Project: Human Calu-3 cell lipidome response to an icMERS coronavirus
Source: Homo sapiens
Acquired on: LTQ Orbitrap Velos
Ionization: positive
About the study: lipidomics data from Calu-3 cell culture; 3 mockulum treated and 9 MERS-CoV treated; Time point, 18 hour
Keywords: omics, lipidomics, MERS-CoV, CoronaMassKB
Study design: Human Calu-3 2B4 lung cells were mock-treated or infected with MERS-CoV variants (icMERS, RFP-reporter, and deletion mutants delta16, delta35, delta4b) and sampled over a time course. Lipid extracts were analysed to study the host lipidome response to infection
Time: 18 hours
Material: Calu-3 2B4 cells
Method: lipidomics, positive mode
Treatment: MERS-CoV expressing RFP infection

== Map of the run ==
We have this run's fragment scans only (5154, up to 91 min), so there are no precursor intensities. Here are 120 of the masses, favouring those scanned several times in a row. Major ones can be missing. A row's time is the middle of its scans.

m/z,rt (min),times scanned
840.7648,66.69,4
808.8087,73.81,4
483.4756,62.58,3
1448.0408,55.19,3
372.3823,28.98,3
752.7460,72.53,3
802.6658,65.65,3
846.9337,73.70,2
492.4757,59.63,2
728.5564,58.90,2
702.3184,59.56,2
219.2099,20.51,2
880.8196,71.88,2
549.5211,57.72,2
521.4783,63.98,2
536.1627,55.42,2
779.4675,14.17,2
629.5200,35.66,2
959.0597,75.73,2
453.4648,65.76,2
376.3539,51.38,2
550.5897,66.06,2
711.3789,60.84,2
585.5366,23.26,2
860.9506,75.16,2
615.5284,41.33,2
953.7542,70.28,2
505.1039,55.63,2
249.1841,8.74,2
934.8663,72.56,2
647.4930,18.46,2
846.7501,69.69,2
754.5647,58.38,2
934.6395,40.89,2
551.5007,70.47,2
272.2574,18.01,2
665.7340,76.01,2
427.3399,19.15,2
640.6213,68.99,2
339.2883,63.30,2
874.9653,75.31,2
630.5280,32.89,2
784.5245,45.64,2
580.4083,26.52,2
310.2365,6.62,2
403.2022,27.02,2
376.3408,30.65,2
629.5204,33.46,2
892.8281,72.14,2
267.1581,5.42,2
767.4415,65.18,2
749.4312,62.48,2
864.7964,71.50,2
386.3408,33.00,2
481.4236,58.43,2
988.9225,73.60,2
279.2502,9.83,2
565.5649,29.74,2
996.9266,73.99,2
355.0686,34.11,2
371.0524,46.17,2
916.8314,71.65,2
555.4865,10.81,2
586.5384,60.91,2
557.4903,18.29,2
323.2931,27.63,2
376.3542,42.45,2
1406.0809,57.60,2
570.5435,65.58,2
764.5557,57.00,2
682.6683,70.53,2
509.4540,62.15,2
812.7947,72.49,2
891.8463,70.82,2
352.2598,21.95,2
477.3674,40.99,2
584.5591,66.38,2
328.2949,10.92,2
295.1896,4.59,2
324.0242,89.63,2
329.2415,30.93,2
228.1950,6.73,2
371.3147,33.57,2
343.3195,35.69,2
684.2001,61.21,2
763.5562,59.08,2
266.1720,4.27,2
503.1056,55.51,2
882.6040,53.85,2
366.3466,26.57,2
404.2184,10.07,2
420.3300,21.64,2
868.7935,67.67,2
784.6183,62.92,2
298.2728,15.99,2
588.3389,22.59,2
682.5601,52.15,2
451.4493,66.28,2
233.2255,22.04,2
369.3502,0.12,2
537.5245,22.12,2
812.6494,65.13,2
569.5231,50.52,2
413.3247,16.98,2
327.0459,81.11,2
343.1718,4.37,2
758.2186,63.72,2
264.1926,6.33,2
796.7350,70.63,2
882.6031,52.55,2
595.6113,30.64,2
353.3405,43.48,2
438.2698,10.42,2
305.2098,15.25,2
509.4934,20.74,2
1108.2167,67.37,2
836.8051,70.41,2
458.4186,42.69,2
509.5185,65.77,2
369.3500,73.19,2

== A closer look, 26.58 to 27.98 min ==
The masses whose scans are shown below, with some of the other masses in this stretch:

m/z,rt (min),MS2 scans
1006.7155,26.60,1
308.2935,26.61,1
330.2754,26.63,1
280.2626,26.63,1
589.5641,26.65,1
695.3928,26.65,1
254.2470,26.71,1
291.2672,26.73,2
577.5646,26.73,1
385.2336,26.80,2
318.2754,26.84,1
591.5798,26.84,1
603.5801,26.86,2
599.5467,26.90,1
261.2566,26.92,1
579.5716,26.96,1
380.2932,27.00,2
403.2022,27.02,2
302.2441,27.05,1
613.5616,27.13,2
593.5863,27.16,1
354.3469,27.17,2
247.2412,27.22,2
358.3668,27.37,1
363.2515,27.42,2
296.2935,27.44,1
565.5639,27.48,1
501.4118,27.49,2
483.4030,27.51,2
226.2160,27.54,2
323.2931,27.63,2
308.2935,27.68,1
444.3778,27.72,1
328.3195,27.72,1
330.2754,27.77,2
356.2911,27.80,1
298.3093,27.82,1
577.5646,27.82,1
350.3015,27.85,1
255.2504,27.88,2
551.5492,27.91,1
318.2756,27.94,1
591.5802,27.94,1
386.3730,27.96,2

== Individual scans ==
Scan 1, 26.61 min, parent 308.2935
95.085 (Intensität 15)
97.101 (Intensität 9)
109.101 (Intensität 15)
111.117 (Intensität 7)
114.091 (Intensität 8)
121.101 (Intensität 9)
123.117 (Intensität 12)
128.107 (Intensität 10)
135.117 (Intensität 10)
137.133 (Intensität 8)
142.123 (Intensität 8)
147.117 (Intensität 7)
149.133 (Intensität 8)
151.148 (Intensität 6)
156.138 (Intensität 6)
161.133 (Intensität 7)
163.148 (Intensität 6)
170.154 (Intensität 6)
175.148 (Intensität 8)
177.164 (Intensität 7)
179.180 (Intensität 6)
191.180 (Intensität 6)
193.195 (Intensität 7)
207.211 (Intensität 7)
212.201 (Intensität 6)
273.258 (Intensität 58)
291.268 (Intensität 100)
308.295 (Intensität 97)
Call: Composition C20H38NO+; not identified further. Estimated probability 0.99.
Peak assignments:
  95.085 C7H11+
  97.101 C7H13+
  109.101 C8H13+ loss of C12H25NO
  111.117 C8H15+ loss of C12H23NO
  114.091 C6H12NO+ loss of C14H26
  121.101 C9H13+ loss of C11H25NO
  123.117 C9H15+ loss of C11H23NO
  128.107 C7H14NO+ loss of C13H24
  135.117 C10H15+ loss of C10H23NO
  137.133 C10H17+ loss of C10H21NO
  142.123 C8H16NO+ loss of C12H22
  147.117 C11H15+
  149.133 C11H17+ loss of C9H21NO
  151.148 C11H19+ loss of C9H19NO
  156.138 C9H18NO+ loss of C11H20
  161.133 C12H17+
  163.148 C12H19+ loss of C8H19NO
  170.154 C10H20NO+ loss of C10H18
  177.164 C13H21+ loss of C7H17NO
  179.180 C13H23+ loss of C7H15NO
  191.180 C14H23+ loss of C6H15NO
  193.195 C14H25+ loss of C6H13NO
  207.211 C15H27+ loss of C5H11NO
  212.201 C13H26NO+ loss of C7H12
  273.258 C20H33+ loss of H2O + NH3
  291.268 C20H35O+ loss of NH3
  308.295 C20H38NO+ (precursor)

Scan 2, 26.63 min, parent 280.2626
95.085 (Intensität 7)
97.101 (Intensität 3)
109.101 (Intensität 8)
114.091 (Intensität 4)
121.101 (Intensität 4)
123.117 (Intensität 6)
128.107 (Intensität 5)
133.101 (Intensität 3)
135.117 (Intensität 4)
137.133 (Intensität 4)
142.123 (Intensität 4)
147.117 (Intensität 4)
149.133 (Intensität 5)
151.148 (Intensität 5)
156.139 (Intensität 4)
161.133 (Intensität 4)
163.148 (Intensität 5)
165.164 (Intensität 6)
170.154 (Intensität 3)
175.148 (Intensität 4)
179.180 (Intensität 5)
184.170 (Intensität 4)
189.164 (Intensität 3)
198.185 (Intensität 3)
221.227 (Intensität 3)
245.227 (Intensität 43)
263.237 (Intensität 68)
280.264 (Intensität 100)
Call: Composition C18H34NO+; not identified further. Estimated probability 1.00. Class: Fatty Acyls.
Peak assignments:
  95.085 C7H11+ loss of C11H23NO
  97.101 C7H13+ loss of C11H21NO
  109.101 C8H13+ loss of C10H21NO
  114.091 C6H12NO+ loss of C12H22
  121.101 C9H13+ loss of C9H21NO
  123.117 C9H15+ loss of C9H19NO
  128.107 C7H14NO+ loss of C11H20
  133.101 C10H13+
  135.117 C10H15+ loss of C8H19NO
  137.133 C10H17+ loss of C8H17NO
  142.123 C8H16NO+ loss of C10H18
  147.117 C11H15+
  149.133 C11H17+ loss of C7H17NO
  151.148 C11H19+ loss of C7H15NO
  156.139 C9H18NO+ loss of C9H16
  163.148 C12H19+ loss of C6H15NO
  165.164 C12H21+ loss of C6H13NO
  170.154 C10H20NO+ loss of C8H14
  179.180 C13H23+ loss of C5H11NO
  184.170 C11H22NO+ loss of C7H12
  198.185 C12H24NO+ loss of C6H10
  245.227 C18H29+ loss of H2O + NH3
  263.237 C18H31O+ loss of NH3
  280.264 C18H34NO+ (precursor)

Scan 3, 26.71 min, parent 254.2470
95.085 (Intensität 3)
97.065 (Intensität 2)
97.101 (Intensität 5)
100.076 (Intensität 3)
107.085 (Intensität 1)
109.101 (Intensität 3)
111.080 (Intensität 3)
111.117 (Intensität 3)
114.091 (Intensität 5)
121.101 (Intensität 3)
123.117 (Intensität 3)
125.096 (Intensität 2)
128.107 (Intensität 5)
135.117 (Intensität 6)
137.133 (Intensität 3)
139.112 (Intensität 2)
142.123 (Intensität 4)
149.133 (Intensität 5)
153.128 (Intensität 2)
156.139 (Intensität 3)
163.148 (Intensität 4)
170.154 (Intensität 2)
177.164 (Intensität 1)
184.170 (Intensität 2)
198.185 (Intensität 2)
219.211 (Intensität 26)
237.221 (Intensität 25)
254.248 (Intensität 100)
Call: C16H32NO+; most likely C16H31NO as [M+H]+. No structure assigned. Estimated probability 0.91.
Peak assignments:
  95.085 C7H11+ loss of C9H21NO
  97.065 C6H9O+ loss of C10H23N
  97.101 C7H13+ loss of C9H19NO
  100.076 C5H10NO+ loss of C11H22
  107.085 C8H11+
  109.101 C8H13+ loss of C8H19NO
  111.080 C7H11O+ loss of C9H21N
  111.117 C8H15+ loss of C8H17NO
  114.091 C6H12NO+ loss of C10H20
  121.101 C9H13+
  123.117 C9H15+ loss of C7H17NO
  125.096 C8H13O+ loss of C8H19N
  128.107 C7H14NO+ loss of C9H18
  135.117 C10H15+
  137.133 C10H17+ loss of C6H15NO
  139.112 C9H15O+ loss of C7H17N
  142.123 C8H16NO+ loss of C8H16
  153.128 C10H17O+ loss of C6H15N
  156.139 C9H18NO+ loss of C7H14
  170.154 C10H20NO+ loss of C6H12
  177.164 C13H21+
  184.170 C11H22NO+ loss of C5H10
  198.185 C12H24NO+ loss of C4H8
  219.211 C16H27+ loss of H2O + NH3
  237.221 C16H29O+ loss of NH3
  254.248 C16H32NO+ (precursor)

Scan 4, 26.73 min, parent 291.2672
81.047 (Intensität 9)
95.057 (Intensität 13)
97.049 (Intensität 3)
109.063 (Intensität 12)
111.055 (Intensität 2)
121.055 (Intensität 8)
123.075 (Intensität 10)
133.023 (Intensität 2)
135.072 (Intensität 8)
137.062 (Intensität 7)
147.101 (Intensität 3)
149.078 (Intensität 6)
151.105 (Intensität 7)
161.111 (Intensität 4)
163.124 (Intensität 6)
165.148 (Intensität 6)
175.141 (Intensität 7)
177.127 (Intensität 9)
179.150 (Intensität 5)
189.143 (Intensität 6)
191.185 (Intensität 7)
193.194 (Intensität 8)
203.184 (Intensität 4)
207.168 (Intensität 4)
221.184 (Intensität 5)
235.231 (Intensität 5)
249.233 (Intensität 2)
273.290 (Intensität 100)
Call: Best ion formula, uncertain: C20H35O+. Much of the strong signal is not assigned to this ion.

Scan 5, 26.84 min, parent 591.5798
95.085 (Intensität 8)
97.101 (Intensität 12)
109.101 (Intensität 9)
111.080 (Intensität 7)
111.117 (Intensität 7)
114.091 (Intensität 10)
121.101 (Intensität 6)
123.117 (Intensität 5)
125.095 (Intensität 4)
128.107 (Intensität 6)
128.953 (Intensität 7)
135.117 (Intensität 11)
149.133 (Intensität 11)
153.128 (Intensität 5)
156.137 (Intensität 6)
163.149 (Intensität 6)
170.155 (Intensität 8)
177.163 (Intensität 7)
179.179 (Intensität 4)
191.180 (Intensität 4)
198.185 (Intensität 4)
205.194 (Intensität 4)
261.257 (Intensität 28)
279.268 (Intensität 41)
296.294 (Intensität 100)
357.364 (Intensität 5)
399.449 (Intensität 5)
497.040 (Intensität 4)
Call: Composition C38H75N2O2+; not identified further. Estimated probability 0.98.
Peak assignments:
  95.085 C7H11+
  97.101 C7H13+
  109.101 C8H13+
  111.080 C7H11O+
  111.117 C8H15+
  114.091 C6H12NO+
  121.101 C9H13+
  123.117 C9H15+
  128.107 C7H14NO+
  135.117 C10H15+
  149.133 C11H17+
  153.128 C10H17O+
  163.149 C12H19+
  177.163 C13H21+
  179.179 C13H23+
  191.180 C14H23+
  198.185 C12H24NO+
  261.257 C19H33+
  279.268 C19H35O+
  296.294 C19H38NO+

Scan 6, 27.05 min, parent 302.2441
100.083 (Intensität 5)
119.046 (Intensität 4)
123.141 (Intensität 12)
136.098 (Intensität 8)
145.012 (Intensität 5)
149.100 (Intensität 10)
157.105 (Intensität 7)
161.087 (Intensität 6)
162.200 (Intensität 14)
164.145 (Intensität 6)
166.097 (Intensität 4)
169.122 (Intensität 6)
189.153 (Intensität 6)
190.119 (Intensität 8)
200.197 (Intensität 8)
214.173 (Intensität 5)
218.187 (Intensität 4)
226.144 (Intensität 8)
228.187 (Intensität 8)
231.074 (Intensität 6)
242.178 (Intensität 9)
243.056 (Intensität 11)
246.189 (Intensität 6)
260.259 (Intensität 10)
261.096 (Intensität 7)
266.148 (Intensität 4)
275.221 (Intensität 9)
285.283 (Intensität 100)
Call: Composition C18H33NNaO+; not identified further. This ion alone may not settle the call. Much of the strong signal is not assigned to this ion.

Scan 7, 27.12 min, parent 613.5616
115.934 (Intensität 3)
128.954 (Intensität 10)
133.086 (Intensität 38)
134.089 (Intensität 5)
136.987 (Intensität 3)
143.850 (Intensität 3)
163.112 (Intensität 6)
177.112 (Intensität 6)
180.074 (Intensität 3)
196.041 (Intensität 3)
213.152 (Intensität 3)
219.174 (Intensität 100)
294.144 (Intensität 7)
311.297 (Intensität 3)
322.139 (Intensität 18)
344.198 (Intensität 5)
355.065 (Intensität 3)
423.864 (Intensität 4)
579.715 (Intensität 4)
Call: Composition C38H74N2NaO2+; not identified further. This ion alone may not settle the call. Estimated probability 0.93.
Peak assignments:
  163.112 C11H15O+
  219.174 C15H23O+

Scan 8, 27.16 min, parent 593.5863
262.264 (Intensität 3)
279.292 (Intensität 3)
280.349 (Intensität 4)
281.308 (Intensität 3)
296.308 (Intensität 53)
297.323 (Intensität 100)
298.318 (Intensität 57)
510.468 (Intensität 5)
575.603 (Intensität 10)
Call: Best ion formula, uncertain: C38H75N2O2+. The selected precursor is its M+2 isotope peak.

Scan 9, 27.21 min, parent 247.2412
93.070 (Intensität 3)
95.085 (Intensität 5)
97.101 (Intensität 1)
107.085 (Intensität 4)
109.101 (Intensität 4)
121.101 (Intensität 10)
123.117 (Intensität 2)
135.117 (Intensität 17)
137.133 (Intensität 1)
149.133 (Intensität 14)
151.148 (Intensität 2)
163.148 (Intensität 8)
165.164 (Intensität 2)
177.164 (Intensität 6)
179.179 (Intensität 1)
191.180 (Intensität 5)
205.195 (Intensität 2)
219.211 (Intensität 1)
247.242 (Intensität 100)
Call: Composition C18H31+; not identified further. Estimated probability 1.00.
Peak assignments:
  93.070 C7H9+ loss of C11H22
  95.085 C7H11+ loss of C11H20
  97.101 C7H13+ loss of C11H18
  107.085 C8H11+ loss of C10H20
  109.101 C8H13+ loss of C10H18
  121.101 C9H13+ loss of C9H18
  123.117 C9H15+ loss of C9H16
  135.117 C10H15+ loss of C8H16
  137.133 C10H17+ loss of C8H14
  149.133 C11H17+ loss of C7H14
  151.148 C11H19+ loss of C7H12
  163.148 C12H19+ loss of C6H12
  165.164 C12H21+ loss of C6H10
  177.164 C13H21+ loss of C5H10
  179.179 C13H23+ loss of C5H8
  191.180 C14H23+ loss of C4H8
  205.195 C15H25+ loss of C3H6
  247.242 C18H31+ (precursor)

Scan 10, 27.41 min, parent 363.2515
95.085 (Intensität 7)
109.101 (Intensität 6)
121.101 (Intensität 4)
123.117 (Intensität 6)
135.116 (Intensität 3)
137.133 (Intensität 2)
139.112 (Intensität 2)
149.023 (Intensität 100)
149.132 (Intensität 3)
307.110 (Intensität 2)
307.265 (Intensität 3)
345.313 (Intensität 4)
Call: C22H35O4+; most likely C22H34O4 as [M+H]+. No structure assigned. Estimated probability 0.97. Class: Benzene and substituted derivatives.
Peak assignments:
  95.085 C7H11+
  109.101 C8H13+
  123.117 C9H15+
  149.023 C8H5O3+

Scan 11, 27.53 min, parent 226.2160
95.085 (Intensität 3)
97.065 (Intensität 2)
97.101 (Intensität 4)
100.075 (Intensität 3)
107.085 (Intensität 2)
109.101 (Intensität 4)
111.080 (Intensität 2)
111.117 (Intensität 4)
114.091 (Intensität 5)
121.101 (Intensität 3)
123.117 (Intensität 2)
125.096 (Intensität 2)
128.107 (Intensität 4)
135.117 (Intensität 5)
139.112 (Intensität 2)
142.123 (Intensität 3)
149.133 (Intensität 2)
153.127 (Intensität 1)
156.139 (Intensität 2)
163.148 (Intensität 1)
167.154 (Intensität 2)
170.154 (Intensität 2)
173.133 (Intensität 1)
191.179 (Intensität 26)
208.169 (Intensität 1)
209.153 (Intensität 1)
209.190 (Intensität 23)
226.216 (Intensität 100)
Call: Composition C14H28NO+; not identified further. Estimated probability 0.92. Class: Fatty Acyls.
Peak assignments:
  95.085 C7H11+ loss of C7H17NO
  97.065 C6H9O+ loss of C8H19N
  97.101 C7H13+ loss of C7H15NO
  100.075 C5H10NO+ loss of C9H18
  107.085 C8H11+
  109.101 C8H13+ loss of C6H15NO
  111.080 C7H11O+ loss of C7H17N
  111.117 C8H15+ loss of C6H13NO
  114.091 C6H12NO+ loss of C8H16
  121.101 C9H13+
  123.117 C9H15+ loss of C5H13NO
  125.096 C8H13O+ loss of C6H15N
  128.107 C7H14NO+ loss of C7H14
  139.112 C9H15O+ loss of C5H13N
  142.123 C8H16NO+ loss of C6H12
  149.133 C11H17+
  153.127 C10H17O+ loss of C4H11N
  156.139 C9H18NO+ loss of C5H10
  163.148 C12H19+
  170.154 C10H20NO+ loss of C4H8
  191.179 C14H23+ loss of H2O + NH3
  209.190 C14H25O+ loss of NH3
  226.216 C14H28NO+ (precursor)

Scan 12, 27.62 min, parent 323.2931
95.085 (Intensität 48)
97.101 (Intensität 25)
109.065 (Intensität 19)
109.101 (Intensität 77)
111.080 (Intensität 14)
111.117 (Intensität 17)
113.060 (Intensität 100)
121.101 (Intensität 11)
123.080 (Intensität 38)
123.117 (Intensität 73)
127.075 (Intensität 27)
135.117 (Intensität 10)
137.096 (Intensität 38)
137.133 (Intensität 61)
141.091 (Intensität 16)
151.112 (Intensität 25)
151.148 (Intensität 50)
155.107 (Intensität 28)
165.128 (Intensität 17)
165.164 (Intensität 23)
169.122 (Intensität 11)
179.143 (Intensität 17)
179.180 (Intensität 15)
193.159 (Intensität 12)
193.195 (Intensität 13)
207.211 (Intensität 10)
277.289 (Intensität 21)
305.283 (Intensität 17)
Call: C21H39O2+; most likely C21H38O2 as [M+H]+. No structure assigned. Estimated probability 0.81.
Structure candidates for C21H38O2 [M+H]+, most likely first:
  3-Hexadecyl-5-methylfuran-2(5H)-one, CCCCCCCCCCCCCCCCC1=CC(C)OC1=O 0.16
  other 0.84
Peak assignments:
  95.085 C7H11+
  97.101 C7H13+
  109.065 C7H9O+
  109.101 C8H13+
  111.080 C7H11O+
  111.117 C8H15+
  113.060 C6H9O2+
  121.101 C9H13+
  123.080 C8H11O+
  123.117 C9H15+
  127.075 C7H11O2+ loss of C14H28
  135.117 C10H15+ loss of C11H24O2
  137.096 C9H13O+ loss of C12H26O
  137.133 C10H17+ loss of C11H22O2
  141.091 C8H13O2+ loss of C13H26
  151.112 C10H15O+ loss of C11H24O
  151.148 C11H19+ loss of C10H20O2
  155.107 C9H15O2+ loss of C12H24
  165.128 C11H17O+ loss of C10H22O
  165.164 C12H21+ loss of C9H18O2
  169.122 C10H17O2+ loss of C11H22
  179.143 C12H19O+ loss of C9H20O
  179.180 C13H23+ loss of C8H16O2
  193.159 C13H21O+ loss of C8H18O
  193.195 C14H25+ loss of C7H14O2
  207.211 C15H27+ loss of C6H12O2
  277.289 C20H37+ loss of CH2O2
  305.283 C21H37O+ loss of H2O

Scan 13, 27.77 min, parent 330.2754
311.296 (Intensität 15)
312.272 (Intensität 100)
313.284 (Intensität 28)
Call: Composition C20H37NNaO+; not identified further. This ion alone may not settle the call. Much of the strong signal is not assigned to this ion.

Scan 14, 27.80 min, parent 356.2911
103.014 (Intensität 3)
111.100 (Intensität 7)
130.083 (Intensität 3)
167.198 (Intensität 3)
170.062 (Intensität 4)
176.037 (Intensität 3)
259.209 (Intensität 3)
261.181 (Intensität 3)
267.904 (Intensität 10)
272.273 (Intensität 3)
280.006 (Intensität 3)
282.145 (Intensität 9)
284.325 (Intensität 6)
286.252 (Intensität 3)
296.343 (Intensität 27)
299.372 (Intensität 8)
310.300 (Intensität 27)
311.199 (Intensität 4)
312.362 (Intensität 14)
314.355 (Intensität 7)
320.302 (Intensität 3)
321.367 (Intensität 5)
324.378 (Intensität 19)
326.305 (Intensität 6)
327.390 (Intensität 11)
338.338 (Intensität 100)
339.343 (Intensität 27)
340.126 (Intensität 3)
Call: Best ion formula, uncertain: C22H39NNaO+. This ion alone may not settle the call. Much of the strong signal is not assigned to this ion.

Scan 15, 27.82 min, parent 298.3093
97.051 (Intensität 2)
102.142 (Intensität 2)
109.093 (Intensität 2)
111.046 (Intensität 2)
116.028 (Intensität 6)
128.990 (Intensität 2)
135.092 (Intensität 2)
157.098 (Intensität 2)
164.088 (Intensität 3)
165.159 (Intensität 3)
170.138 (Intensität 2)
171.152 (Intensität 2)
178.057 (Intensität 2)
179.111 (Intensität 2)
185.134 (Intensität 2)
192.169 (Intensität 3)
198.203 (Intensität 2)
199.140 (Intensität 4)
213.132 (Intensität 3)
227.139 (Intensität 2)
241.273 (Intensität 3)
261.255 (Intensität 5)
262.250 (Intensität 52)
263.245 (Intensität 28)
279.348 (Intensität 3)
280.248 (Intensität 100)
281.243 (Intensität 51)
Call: Best ion formula, uncertain: C19H40NO+. Much of the strong signal is not assigned to this ion.

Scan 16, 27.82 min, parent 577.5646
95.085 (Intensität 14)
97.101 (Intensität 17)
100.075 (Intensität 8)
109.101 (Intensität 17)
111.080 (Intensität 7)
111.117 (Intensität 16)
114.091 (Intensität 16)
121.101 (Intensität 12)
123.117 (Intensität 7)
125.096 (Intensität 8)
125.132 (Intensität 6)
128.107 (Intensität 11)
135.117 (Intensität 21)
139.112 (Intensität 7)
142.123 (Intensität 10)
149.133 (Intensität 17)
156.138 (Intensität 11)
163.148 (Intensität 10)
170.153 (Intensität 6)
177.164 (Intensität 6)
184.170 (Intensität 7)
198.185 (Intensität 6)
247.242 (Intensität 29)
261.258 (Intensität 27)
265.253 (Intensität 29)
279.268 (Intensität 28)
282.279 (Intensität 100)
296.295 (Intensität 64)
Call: By mass alone: 163.148 C12H19+, 156.138 C9H18NO+, 149.133 C11H17+, 142.123 C8H16NO+, 139.112 C9H15O+, 135.117 C10H15+, 128.107 C7H14NO+, 125.132 C9H17+, 125.096 C8H13O+, 123.117 C9H15+, 121.101 C9H13+, 111.117 C8H15+, 109.101 C8H13+, 97.101 C7H13+, 95.085 C7H11+. Ranked ion formulas (unconfirmed): C37H73N2O2+ 0.50. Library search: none.

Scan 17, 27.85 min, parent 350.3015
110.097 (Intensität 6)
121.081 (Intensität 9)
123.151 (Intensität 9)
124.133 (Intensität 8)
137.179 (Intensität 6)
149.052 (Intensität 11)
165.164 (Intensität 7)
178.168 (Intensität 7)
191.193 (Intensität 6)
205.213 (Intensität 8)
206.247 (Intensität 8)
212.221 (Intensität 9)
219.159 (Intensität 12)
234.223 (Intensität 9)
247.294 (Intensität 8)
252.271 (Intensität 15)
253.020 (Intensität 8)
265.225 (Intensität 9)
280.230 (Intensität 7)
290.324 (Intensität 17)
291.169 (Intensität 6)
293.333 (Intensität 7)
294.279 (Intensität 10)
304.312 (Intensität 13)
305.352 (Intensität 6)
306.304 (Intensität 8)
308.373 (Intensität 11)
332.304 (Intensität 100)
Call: Composition C20H41NNaO2+; not identified further. This ion alone may not settle the call.

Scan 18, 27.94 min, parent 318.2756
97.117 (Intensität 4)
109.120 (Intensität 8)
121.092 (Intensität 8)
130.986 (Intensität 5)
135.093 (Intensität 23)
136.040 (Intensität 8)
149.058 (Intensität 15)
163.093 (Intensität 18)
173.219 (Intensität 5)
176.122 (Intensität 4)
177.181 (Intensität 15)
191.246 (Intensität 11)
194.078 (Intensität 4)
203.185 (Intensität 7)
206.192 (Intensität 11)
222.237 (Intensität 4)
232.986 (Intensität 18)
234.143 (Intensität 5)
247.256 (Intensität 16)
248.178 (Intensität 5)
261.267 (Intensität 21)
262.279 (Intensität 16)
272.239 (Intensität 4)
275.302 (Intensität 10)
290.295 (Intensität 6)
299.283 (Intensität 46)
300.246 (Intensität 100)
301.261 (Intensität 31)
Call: Best ion formula, uncertain: C19H37NNaO+. This ion alone may not settle the call. Much of the strong signal is not assigned to this ion.

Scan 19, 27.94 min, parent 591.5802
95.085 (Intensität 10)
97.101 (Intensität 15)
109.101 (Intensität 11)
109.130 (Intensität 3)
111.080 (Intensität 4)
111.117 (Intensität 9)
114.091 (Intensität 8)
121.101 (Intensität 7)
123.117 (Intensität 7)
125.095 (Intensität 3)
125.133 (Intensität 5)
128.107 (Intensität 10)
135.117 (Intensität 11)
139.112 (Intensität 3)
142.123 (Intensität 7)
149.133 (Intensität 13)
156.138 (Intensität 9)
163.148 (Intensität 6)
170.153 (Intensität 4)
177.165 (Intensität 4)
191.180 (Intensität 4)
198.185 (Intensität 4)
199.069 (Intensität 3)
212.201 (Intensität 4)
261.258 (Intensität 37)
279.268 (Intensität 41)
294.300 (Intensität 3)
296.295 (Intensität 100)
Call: Composition C38H75N2O2+; not identified further. Estimated probability 0.98.
Peak assignments:
  95.085 C7H11+
  97.101 C7H13+
  109.101 C8H13+
  111.080 C7H11O+
  111.117 C8H15+
  114.091 C6H12NO+
  121.101 C9H13+
  123.117 C9H15+
  125.133 C9H17+
  128.107 C7H14NO+
  135.117 C10H15+
  142.123 C8H16NO+
  149.133 C11H17+
  156.138 C9H18NO+
  163.148 C12H19+
  177.165 C13H21+
  191.180 C14H23+
  261.258 C19H33+
  279.268 C19H35O+
  296.295 C19H38NO+

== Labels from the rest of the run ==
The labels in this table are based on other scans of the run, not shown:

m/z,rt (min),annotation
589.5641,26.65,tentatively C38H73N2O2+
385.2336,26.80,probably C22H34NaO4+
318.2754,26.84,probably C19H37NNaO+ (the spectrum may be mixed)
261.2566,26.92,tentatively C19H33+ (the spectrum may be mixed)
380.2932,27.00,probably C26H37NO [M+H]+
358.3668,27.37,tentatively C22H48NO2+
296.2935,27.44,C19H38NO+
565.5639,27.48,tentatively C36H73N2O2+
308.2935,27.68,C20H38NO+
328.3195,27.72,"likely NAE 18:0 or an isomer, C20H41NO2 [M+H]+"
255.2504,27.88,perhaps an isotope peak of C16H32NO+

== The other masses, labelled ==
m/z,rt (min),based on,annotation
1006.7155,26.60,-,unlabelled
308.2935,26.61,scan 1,C20H38NO+
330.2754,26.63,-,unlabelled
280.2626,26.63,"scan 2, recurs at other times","C18H34NO+ (perhaps background, or a peak's tail)"
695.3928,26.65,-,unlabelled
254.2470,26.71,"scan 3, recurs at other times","probably C16H31NO [M+H]+ (perhaps background, or a peak's tail)"
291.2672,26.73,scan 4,tentatively C20H35O+ (the spectrum may be mixed)
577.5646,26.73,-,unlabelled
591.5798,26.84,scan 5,C38H75N2O2+
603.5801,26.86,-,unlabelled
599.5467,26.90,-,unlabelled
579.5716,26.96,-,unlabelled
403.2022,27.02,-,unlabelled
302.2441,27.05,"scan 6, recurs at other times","probably C18H33NNaO+ (the spectrum may be mixed) (perhaps background, or a peak's tail)"
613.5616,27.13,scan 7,probably C38H74N2NaO2+
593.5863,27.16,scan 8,perhaps an isotope peak of C38H75N2O2+
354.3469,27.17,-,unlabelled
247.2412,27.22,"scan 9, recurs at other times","C18H31+ (perhaps background, or a peak's tail)"
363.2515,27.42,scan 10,probably C22H34O4 [M+H]+
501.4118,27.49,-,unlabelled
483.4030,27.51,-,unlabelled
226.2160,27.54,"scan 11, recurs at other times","C14H28NO+ (perhaps background, or a peak's tail)"
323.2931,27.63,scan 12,probably C21H38O2 [M+H]+
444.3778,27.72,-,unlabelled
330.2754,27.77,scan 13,probably C20H37NNaO+ (the spectrum may be mixed)
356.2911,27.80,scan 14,tentatively C22H39NNaO+ (the spectrum may be mixed)
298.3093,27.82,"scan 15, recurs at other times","tentatively C19H40NO+ (the spectrum may be mixed) (perhaps background, or a peak's tail)"
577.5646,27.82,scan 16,unlabelled
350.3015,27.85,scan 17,probably C20H41NNaO2+
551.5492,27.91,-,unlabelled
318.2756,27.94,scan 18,tentatively C19H37NNaO+ (the spectrum may be mixed)
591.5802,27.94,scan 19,C38H75N2O2+
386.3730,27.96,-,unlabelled